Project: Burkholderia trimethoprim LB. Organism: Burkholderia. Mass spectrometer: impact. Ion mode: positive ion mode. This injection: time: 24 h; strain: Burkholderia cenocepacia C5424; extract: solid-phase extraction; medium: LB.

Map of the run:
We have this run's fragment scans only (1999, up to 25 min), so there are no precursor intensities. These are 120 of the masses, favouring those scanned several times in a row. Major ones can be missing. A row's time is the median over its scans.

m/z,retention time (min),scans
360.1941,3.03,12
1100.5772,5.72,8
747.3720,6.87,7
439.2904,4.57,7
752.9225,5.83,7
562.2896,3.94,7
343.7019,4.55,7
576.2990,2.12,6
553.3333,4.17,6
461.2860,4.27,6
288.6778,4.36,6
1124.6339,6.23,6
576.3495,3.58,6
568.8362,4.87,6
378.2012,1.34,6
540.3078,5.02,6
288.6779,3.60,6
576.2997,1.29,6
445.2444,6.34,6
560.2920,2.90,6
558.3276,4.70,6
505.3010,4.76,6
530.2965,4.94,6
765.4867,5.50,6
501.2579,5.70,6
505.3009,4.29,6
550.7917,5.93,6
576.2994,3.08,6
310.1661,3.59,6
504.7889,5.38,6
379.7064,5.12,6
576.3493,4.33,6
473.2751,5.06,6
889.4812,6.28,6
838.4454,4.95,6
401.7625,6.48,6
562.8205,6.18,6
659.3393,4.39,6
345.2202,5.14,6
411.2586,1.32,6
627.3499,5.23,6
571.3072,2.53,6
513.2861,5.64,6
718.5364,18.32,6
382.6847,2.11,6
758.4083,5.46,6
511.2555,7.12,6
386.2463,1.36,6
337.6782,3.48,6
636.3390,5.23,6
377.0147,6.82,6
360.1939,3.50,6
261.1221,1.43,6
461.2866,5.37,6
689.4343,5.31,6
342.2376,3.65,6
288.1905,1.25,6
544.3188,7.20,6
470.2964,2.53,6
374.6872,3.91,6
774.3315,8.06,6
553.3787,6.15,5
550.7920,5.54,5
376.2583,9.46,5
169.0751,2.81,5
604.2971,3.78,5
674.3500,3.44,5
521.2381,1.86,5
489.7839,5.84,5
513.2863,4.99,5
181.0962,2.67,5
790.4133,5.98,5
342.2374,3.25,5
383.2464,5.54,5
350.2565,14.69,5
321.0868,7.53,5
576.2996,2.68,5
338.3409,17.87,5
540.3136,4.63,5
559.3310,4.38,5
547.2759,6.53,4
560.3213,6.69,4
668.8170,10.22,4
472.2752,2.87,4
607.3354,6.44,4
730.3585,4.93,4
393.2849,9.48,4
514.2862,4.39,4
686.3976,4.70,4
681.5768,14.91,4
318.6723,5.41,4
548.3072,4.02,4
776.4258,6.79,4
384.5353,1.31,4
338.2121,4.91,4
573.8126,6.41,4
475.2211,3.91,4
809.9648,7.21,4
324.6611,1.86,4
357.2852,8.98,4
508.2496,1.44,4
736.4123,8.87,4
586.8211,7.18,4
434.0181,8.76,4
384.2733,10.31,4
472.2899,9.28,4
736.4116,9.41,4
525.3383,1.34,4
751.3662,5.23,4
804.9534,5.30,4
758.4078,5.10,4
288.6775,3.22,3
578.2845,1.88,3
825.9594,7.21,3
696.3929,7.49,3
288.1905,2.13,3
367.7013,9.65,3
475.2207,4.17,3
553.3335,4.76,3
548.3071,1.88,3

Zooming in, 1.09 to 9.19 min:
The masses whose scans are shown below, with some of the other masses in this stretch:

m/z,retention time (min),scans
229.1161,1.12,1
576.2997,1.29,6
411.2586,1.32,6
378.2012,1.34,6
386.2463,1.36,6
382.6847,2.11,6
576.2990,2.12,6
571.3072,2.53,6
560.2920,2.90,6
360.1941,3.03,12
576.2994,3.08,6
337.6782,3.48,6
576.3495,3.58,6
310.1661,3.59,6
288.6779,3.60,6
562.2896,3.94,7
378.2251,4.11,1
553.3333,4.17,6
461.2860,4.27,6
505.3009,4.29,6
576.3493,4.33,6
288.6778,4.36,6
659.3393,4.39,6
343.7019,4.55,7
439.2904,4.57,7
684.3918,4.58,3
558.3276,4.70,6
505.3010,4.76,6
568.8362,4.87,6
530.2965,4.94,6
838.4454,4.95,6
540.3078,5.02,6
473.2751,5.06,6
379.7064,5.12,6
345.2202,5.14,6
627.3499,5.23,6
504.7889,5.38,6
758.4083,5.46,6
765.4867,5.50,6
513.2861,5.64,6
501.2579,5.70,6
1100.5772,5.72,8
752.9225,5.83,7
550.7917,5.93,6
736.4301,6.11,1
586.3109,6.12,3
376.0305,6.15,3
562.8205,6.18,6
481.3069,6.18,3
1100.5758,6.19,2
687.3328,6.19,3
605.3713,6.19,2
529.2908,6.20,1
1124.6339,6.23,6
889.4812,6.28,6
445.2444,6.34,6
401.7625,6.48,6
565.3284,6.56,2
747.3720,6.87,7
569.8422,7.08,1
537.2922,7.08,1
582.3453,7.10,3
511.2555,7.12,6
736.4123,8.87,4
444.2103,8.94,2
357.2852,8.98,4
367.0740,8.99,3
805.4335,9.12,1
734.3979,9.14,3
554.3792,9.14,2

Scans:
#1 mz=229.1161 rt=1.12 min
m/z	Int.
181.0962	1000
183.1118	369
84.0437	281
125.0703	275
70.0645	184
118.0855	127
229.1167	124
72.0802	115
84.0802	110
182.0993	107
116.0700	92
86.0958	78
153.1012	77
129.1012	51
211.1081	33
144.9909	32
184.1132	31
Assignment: Ion C10H17N2O4+, likely [M+H]+ of C10H16N2O4; structure open. (p = 0.86). Likely class: Carboxylic acids and derivatives.
Peak assignments:
- 229.1167: C10H17N2O4+ precursor
- 183.1118: C9H15N2O2+ (CH2O2 lost)
- 181.0962: C9H13N2O2+ (CH4O2 lost)
- 153.1012: C8H13N2O+ (C2H4O3 lost)
- 129.1012: C6H13N2O+
- 125.0703: C6H9N2O+
- 118.0855: C5H12NO2+
- 116.0700: C5H10NO2+
- 86.0958: C5H12N+
- 84.0802: C5H10N+
- 84.0437: C4H6NO+
- 72.0802: C4H10N+
- 70.0645: C4H8N+

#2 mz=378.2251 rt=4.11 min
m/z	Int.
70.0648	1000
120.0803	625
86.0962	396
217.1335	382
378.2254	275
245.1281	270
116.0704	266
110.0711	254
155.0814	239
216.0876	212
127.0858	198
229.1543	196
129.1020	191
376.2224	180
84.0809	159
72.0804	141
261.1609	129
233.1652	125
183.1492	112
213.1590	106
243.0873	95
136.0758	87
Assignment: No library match. No confident formula. Small ions: 136.0758 C8H10NO+, 129.1020 C6H13N2O+, 120.0803 C8H10N+, 116.0704 C5H10NO2+, 86.0962 C5H12N+, 84.0809 C5H10N+, 72.0804 C4H10N+, 70.0648 C4H8N+. Possible markers: 120.0803 (phenylalanine immonium), 86.0962 (leucine or isoleucine immonium), 84.0809 (lysine or pipecolate immonium).

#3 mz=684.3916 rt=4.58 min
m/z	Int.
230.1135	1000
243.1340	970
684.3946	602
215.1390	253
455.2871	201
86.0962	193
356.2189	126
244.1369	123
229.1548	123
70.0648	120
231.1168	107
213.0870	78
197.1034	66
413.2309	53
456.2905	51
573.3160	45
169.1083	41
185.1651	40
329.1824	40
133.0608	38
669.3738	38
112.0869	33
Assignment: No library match. No confident formula. Small ions: 86.0962 C5H12N+, 70.0648 C4H8N+. Possible markers: 86.0962 (leucine or isoleucine immonium).

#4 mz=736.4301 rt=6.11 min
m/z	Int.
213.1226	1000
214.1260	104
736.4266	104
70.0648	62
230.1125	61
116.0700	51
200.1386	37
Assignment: Best ion formula, uncertain: C39H58N7O7+. Another ion of the same compound would help confirm this. (p = 0.58).
Peak assignments:
- 736.4266: C39H58N7O7+ precursor
- 213.1226: C10H17N2O3+
- 116.0700: C5H10NO2+
- 70.0648: C4H8N+

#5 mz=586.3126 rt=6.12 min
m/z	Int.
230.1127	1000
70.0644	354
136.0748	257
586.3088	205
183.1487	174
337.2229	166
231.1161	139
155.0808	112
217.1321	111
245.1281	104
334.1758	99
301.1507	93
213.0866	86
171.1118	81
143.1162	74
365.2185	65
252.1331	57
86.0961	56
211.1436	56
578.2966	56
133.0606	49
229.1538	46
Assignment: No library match. No confident formula. Small ions: 86.0961 C5H12N+, 70.0644 C4H8N+. Possible markers: 70.0644 (proline immonium).

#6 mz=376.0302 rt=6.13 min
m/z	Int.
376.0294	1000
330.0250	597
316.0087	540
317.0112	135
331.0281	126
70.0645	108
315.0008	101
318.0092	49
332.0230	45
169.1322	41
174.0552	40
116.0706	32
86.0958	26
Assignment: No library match. No confident formula. Losses from the precursor: CH2O2 to 330.0250, C2H4O2 to 316.0087. Small ions: 116.0706 C5H10NO2+, 70.0645 C4H8N+. Possible markers: 70.0645 (proline immonium).

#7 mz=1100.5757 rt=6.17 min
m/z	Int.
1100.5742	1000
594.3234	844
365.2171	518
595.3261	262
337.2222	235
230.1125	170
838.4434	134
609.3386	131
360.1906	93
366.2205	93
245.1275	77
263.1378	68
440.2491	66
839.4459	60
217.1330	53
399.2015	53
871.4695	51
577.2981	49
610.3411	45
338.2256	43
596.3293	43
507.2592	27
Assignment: Ion formula C55H78N11O13+; adduct and structure open. (p = 0.98). Likely class: Carboxylic acids and derivatives.
Peak assignments:
- 1100.5742: C55H78N11O13+ precursor
- 263.1378: C14H19N2O3+
- 245.1275: C14H17N2O2+
- 217.1330: C13H17N2O+

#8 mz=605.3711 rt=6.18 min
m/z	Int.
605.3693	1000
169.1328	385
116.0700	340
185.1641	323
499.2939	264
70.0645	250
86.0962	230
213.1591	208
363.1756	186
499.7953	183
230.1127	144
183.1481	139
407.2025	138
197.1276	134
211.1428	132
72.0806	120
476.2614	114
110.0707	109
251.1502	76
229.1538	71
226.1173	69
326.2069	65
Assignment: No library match. No confident formula. Small ions: 116.0700 C5H10NO2+, 86.0962 C5H12N+, 72.0806 C4H10N+, 70.0645 C4H8N+. Possible markers: 86.0962 (leucine or isoleucine immonium), 70.0645 (proline immonium).

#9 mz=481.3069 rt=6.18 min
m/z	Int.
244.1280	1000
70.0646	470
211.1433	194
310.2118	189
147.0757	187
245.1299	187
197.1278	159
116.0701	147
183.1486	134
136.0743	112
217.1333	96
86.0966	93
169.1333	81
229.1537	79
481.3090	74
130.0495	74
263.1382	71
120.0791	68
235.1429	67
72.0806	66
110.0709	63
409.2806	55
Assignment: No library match. Ranked ion formulas (unconfirmed): C26H45N2O4S+ 0.25. Small ions: 169.1333 C9H17N2O+, 130.0495 C5H8NO3+, 116.0701 C5H10NO2+, 86.0966 C5H12N+, 72.0806 C4H10N+, 70.0646 C4H8N+. Possible markers: 70.0646 (proline immonium).

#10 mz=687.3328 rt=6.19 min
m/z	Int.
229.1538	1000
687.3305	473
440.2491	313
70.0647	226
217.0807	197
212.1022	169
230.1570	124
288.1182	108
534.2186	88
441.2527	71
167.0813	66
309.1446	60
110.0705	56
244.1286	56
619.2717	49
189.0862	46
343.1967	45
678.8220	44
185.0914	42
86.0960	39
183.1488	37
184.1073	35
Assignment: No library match. No confident formula. Small ions: 70.0647 C4H8N+. Possible markers: 70.0647 (proline immonium).

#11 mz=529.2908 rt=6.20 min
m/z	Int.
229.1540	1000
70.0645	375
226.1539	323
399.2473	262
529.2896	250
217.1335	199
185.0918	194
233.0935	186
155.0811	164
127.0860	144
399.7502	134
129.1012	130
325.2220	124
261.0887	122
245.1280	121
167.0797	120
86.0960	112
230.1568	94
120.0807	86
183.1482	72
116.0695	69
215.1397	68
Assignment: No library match. No confident formula. Small ions: 120.0807 C8H10N+, 116.0695 C5H10NO2+, 86.0960 C5H12N+, 70.0645 C4H8N+. Possible markers: 70.0645 (proline immonium).

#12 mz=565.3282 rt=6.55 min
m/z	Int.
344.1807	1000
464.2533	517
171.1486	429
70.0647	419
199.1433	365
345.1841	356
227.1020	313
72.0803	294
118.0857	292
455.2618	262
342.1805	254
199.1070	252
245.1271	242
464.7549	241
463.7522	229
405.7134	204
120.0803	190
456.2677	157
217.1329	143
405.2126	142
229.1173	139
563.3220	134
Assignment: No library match. No confident formula. Small ions: 120.0803 C8H10N+, 118.0857 C5H12NO2+, 72.0803 C4H10N+, 70.0647 C4H8N+. Possible markers: 120.0803 (phenylalanine immonium), 70.0647 (proline immonium).

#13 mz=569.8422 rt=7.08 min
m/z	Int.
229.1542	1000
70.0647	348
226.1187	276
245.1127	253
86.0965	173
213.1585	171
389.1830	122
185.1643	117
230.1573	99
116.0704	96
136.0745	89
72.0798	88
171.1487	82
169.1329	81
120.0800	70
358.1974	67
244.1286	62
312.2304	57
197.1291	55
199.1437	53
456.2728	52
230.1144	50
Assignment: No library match. No confident formula. Small ions: 120.0800 C8H10N+, 116.0704 C5H10NO2+, 86.0965 C5H12N+, 72.0798 C4H10N+, 70.0647 C4H8N+. Possible markers: 86.0965 (leucine or isoleucine immonium), 70.0647 (proline immonium).

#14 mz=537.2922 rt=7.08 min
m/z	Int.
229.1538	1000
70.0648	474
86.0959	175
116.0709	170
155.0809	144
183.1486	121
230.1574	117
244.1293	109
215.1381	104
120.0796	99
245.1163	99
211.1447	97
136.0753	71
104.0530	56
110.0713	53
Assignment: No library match. No confident formula. Small ions: 120.0796 C8H10N+, 116.0709 C5H10NO2+, 86.0959 C5H12N+, 70.0648 C4H8N+. Possible markers: 86.0959 (leucine or isoleucine immonium), 70.0648 (proline immonium).

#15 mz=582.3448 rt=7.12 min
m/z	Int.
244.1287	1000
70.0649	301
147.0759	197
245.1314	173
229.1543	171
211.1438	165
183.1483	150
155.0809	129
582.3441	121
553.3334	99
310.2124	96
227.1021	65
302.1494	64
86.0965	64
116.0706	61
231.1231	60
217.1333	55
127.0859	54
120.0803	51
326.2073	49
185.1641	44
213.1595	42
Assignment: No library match. No confident formula. Small ions: 120.0803 C8H10N+, 116.0706 C5H10NO2+, 86.0965 C5H12N+, 70.0649 C4H8N+. Possible markers: 70.0649 (proline immonium).

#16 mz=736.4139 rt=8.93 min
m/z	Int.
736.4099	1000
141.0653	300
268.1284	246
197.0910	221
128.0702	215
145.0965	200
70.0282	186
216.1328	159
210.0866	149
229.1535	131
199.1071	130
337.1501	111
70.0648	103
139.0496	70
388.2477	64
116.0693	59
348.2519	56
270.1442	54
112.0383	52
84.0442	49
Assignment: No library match. No confident formula. Small ions: 116.0693 C5H10NO2+, 112.0383 C5H6NO2+, 84.0442 C4H6NO+, 70.0648 C4H8N+, 70.0282 C3H4NO+. Possible markers: 84.0442 (glutamate or glutamine fragment), 70.0648 (proline immonium).

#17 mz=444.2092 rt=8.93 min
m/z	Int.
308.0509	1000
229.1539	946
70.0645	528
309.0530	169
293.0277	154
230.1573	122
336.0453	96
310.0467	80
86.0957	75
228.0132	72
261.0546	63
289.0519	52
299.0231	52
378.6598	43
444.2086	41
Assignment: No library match. No confident formula. Small ions: 86.0957 C5H12N+, 70.0645 C4H8N+. Possible markers: 70.0645 (proline immonium).

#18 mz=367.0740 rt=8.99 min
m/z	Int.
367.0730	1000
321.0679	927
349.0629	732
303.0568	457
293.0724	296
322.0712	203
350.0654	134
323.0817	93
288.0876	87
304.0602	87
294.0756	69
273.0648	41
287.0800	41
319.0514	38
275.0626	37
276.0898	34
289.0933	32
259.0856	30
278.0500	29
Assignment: Ion C19H15N2O4S+, likely [M+H]+ of C19H14N2O4S; structure open. (p = 0.86).
Peak assignments:
- 367.0730: C19H15N2O4S+ precursor
- 349.0629: C19H13N2O3S+ (H2O lost)
- 323.0817: C18H15N2O2S+ (CO2 lost)
- 321.0679: C18H13N2O2S+ (CH2O2 lost)
- 319.0514: C18H11N2O2S+ (CH4O2 lost)
- 303.0568: C18H11N2OS+ (CH2O2 + H2O lost)
- 293.0724: C17H13N2OS+ (C2H2O3 lost)
- 287.0800: C18H11N2O2+ (CH4O2S lost)
- 273.0648: C17H9N2O2+ (C2H6O2S lost)

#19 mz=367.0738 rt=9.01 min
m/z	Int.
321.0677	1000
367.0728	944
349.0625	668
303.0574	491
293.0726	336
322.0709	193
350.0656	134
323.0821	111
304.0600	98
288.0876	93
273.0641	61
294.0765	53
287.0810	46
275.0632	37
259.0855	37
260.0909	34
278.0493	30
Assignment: Ion C19H15N2O4S+, likely [M+H]+ of C19H14N2O4S; structure open. (p = 0.86).
Peak assignments:
- 367.0728: C19H15N2O4S+ precursor
- 349.0625: C19H13N2O3S+ (H2O lost)
- 323.0821: C18H15N2O2S+ (CO2 lost)
- 321.0677: C18H13N2O2S+ (CH2O2 lost)
- 303.0574: C18H11N2OS+ (CH2O2 + H2O lost)
- 293.0726: C17H13N2OS+ (C2H2O3 lost)
- 273.0641: C17H9N2O2+ (C2H6O2S lost)

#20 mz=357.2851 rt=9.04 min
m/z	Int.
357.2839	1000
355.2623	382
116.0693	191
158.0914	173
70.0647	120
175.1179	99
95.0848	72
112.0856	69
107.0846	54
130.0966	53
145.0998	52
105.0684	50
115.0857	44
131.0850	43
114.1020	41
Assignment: Ion formula C18H37N4O3+; adduct and structure open. (p = 1.00). Likely class: Carboxylic acids and derivatives.
Peak assignments:
- 357.2839: C18H37N4O3+ precursor
- 175.1179: C6H15N4O2+
- 158.0914: C6H12N3O2+
- 145.0998: C11H13+
- 131.0850: C10H11+
- 130.0966: C5H12N3O+
- 116.0693: C5H10NO2+
- 115.0857: C5H11N2O+
- 114.1020: C5H12N3+
- 112.0856: C5H10N3+
- 107.0846: C8H11+
- 105.0684: C8H9+
- 95.0848: C7H11+
- 70.0647: C4H8N+

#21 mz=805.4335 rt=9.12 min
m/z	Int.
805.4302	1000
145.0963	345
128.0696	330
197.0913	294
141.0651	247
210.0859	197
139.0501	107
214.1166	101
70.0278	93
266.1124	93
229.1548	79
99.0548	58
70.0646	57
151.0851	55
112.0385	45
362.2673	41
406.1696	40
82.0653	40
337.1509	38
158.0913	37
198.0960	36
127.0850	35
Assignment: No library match. No confident formula. Small ions: 112.0385 C5H6NO2+, 99.0548 C4H7N2O+, 82.0653 C5H8N+, 70.0646 C4H8N+, 70.0278 C3H4NO+. Possible markers: 70.0646 (proline immonium).

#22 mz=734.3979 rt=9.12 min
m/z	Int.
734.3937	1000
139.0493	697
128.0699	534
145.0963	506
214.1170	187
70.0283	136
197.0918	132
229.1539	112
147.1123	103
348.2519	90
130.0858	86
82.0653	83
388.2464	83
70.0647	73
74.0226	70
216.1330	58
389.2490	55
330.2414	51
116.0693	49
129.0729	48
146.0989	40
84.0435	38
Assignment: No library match. No confident formula. Small ions: 116.0693 C5H10NO2+, 84.0435 C4H6NO+, 82.0653 C5H8N+, 74.0226 C2H4NO2+, 70.0647 C4H8N+, 70.0283 C3H4NO+.

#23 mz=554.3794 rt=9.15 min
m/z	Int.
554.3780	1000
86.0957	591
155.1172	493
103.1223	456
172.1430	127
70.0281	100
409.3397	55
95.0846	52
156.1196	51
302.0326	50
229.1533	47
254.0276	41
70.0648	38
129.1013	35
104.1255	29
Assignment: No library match. No confident formula. Small ions: 103.1223 C5H15N2+, 95.0846 C7H11+, 86.0957 C5H12N+, 70.0648 C4H8N+, 70.0281 C3H4NO+. Possible markers: 86.0957 (leucine or isoleucine immonium).

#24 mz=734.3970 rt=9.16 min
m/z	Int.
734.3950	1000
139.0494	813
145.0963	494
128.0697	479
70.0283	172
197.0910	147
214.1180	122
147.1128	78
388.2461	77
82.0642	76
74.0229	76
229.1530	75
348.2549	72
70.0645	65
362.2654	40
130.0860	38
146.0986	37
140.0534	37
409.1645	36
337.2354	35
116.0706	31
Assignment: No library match. No confident formula. Small ions: 82.0642 C5H8N+, 74.0229 C2H4NO2+, 70.0645 C4H8N+, 70.0283 C3H4NO+.

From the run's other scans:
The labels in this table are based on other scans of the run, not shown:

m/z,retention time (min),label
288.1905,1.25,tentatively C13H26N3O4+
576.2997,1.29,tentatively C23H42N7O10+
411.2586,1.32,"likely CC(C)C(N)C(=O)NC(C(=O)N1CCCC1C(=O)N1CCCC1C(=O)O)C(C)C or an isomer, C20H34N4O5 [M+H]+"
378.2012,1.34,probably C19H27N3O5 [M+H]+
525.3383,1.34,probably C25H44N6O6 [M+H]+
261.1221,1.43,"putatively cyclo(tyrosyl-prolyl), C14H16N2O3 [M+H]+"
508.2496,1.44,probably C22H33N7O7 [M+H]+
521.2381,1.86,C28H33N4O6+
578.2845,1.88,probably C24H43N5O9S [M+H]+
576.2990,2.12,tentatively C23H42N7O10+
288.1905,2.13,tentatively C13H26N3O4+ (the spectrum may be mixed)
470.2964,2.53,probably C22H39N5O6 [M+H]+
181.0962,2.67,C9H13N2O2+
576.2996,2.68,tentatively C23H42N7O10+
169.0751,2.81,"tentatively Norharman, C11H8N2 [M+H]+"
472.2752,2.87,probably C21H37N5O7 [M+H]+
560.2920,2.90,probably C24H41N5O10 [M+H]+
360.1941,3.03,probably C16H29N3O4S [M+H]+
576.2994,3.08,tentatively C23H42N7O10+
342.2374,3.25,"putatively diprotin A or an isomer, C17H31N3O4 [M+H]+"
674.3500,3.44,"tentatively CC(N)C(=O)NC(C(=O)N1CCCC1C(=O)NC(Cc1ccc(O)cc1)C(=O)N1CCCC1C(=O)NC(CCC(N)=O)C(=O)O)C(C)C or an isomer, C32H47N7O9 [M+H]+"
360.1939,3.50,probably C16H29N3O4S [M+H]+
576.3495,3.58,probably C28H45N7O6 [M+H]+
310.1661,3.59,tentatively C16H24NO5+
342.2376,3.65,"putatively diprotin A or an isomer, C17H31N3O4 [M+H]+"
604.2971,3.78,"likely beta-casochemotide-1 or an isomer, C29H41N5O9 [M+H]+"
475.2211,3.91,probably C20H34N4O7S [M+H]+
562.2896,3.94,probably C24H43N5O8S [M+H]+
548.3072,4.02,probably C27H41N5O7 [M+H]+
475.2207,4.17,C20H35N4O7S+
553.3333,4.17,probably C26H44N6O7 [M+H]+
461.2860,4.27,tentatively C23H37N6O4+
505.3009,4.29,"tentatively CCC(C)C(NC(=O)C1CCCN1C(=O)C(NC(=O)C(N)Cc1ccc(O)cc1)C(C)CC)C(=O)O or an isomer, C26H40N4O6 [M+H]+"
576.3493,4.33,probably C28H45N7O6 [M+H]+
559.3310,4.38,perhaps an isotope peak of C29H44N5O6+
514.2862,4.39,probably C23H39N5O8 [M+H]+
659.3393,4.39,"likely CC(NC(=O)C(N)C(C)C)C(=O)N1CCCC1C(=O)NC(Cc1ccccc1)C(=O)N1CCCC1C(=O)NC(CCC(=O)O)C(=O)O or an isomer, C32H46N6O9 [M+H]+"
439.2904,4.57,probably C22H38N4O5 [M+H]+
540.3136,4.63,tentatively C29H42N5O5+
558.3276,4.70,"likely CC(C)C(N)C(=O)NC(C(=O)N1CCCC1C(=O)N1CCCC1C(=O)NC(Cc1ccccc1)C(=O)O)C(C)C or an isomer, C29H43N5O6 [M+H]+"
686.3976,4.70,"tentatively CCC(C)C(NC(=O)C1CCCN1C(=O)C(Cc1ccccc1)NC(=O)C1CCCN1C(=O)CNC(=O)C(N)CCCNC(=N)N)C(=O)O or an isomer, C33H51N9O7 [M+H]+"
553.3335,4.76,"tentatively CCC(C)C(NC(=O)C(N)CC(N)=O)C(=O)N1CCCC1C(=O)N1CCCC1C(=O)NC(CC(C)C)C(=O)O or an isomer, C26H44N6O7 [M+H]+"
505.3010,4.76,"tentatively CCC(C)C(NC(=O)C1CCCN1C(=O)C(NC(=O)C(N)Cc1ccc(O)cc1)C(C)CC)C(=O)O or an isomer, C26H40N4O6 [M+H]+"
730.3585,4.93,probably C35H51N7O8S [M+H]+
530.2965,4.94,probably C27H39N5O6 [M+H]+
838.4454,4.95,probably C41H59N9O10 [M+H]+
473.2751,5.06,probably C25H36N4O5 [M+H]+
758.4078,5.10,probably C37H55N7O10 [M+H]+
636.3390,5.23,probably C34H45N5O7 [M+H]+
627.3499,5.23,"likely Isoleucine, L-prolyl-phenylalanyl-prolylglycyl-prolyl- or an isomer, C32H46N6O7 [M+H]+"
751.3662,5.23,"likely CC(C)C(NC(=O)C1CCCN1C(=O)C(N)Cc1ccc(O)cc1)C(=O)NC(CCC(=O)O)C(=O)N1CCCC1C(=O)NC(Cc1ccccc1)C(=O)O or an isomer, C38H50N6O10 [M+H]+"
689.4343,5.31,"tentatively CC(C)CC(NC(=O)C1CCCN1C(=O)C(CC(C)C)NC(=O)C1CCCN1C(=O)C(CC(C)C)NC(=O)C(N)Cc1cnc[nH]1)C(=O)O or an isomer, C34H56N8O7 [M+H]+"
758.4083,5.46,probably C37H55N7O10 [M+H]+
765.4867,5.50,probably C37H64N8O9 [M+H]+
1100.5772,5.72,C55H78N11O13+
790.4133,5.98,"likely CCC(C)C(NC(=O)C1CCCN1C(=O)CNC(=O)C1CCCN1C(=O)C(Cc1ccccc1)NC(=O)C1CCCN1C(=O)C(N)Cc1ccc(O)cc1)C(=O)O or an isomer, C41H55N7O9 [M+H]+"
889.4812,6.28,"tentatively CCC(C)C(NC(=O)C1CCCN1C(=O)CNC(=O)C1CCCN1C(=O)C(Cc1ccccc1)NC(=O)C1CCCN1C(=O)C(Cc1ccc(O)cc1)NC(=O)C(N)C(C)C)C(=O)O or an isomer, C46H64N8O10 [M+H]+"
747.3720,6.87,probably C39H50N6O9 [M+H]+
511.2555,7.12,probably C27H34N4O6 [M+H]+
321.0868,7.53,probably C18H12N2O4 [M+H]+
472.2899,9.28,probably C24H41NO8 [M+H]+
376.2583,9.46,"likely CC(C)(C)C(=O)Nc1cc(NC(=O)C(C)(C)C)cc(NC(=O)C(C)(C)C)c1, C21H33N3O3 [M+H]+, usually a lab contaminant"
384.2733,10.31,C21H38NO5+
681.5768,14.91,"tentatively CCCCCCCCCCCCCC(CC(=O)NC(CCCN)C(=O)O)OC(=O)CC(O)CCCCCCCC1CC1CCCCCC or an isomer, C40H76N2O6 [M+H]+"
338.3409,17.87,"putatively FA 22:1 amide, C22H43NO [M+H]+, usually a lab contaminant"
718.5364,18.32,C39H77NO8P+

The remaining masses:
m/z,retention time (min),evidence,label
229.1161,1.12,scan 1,probably C10H16N2O4 [M+H]+
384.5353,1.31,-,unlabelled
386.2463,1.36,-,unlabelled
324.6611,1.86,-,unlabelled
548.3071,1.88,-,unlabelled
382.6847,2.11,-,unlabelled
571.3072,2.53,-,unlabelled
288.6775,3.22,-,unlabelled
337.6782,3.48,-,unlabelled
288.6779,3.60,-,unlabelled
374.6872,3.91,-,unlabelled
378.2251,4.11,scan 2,unlabelled
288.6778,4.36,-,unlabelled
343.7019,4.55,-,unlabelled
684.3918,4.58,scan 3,unlabelled
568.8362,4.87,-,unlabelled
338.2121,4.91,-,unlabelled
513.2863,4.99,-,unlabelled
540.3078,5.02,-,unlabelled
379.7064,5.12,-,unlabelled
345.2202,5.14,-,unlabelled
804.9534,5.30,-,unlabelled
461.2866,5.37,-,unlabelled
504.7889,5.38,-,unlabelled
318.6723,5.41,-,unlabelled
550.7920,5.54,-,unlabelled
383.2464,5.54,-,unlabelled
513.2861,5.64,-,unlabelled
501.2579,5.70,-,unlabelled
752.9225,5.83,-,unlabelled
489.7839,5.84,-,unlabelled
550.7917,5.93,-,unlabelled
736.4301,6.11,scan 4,tentatively C39H58N7O7+
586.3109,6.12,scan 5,unlabelled
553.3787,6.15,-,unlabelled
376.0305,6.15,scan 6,unlabelled
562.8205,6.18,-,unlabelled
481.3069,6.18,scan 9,unlabelled
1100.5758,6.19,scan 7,C55H78N11O13+
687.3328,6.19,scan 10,unlabelled
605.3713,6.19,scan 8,unlabelled
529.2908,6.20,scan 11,unlabelled
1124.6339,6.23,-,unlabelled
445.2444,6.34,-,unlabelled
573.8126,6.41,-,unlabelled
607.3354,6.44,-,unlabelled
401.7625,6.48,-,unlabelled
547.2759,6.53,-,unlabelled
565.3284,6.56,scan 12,unlabelled
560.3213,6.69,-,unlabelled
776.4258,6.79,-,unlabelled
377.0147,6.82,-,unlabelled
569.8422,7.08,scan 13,unlabelled
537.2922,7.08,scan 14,unlabelled
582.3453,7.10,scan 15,unlabelled
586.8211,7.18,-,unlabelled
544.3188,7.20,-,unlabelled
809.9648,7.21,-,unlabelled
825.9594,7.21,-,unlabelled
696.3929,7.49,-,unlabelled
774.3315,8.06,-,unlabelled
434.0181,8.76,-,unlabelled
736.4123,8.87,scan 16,unlabelled
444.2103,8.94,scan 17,unlabelled
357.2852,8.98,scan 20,C18H37N4O3+
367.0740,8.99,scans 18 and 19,probably C19H14N2O4S [M+H]+
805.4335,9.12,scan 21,unlabelled
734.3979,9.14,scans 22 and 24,unlabelled
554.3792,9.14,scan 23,unlabelled
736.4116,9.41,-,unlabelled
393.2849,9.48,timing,"probably [M+NH4]+ of the molecule that gives 376.2583 (C21H33N3O3), usually a lab contaminant"
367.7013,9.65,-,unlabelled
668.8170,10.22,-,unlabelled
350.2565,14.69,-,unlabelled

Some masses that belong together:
- At 9.46 min, 2 masses probably come from one molecule, likely CC(C)(C)C(=O)Nc1cc(NC(=O)C(C)(C)C)cc(NC(=O)C(C)(C)C)c1 (C21H33N3O3), usually a lab contaminant: 376.2583 [M+H]+ and 393.2849 [M+NH4]+.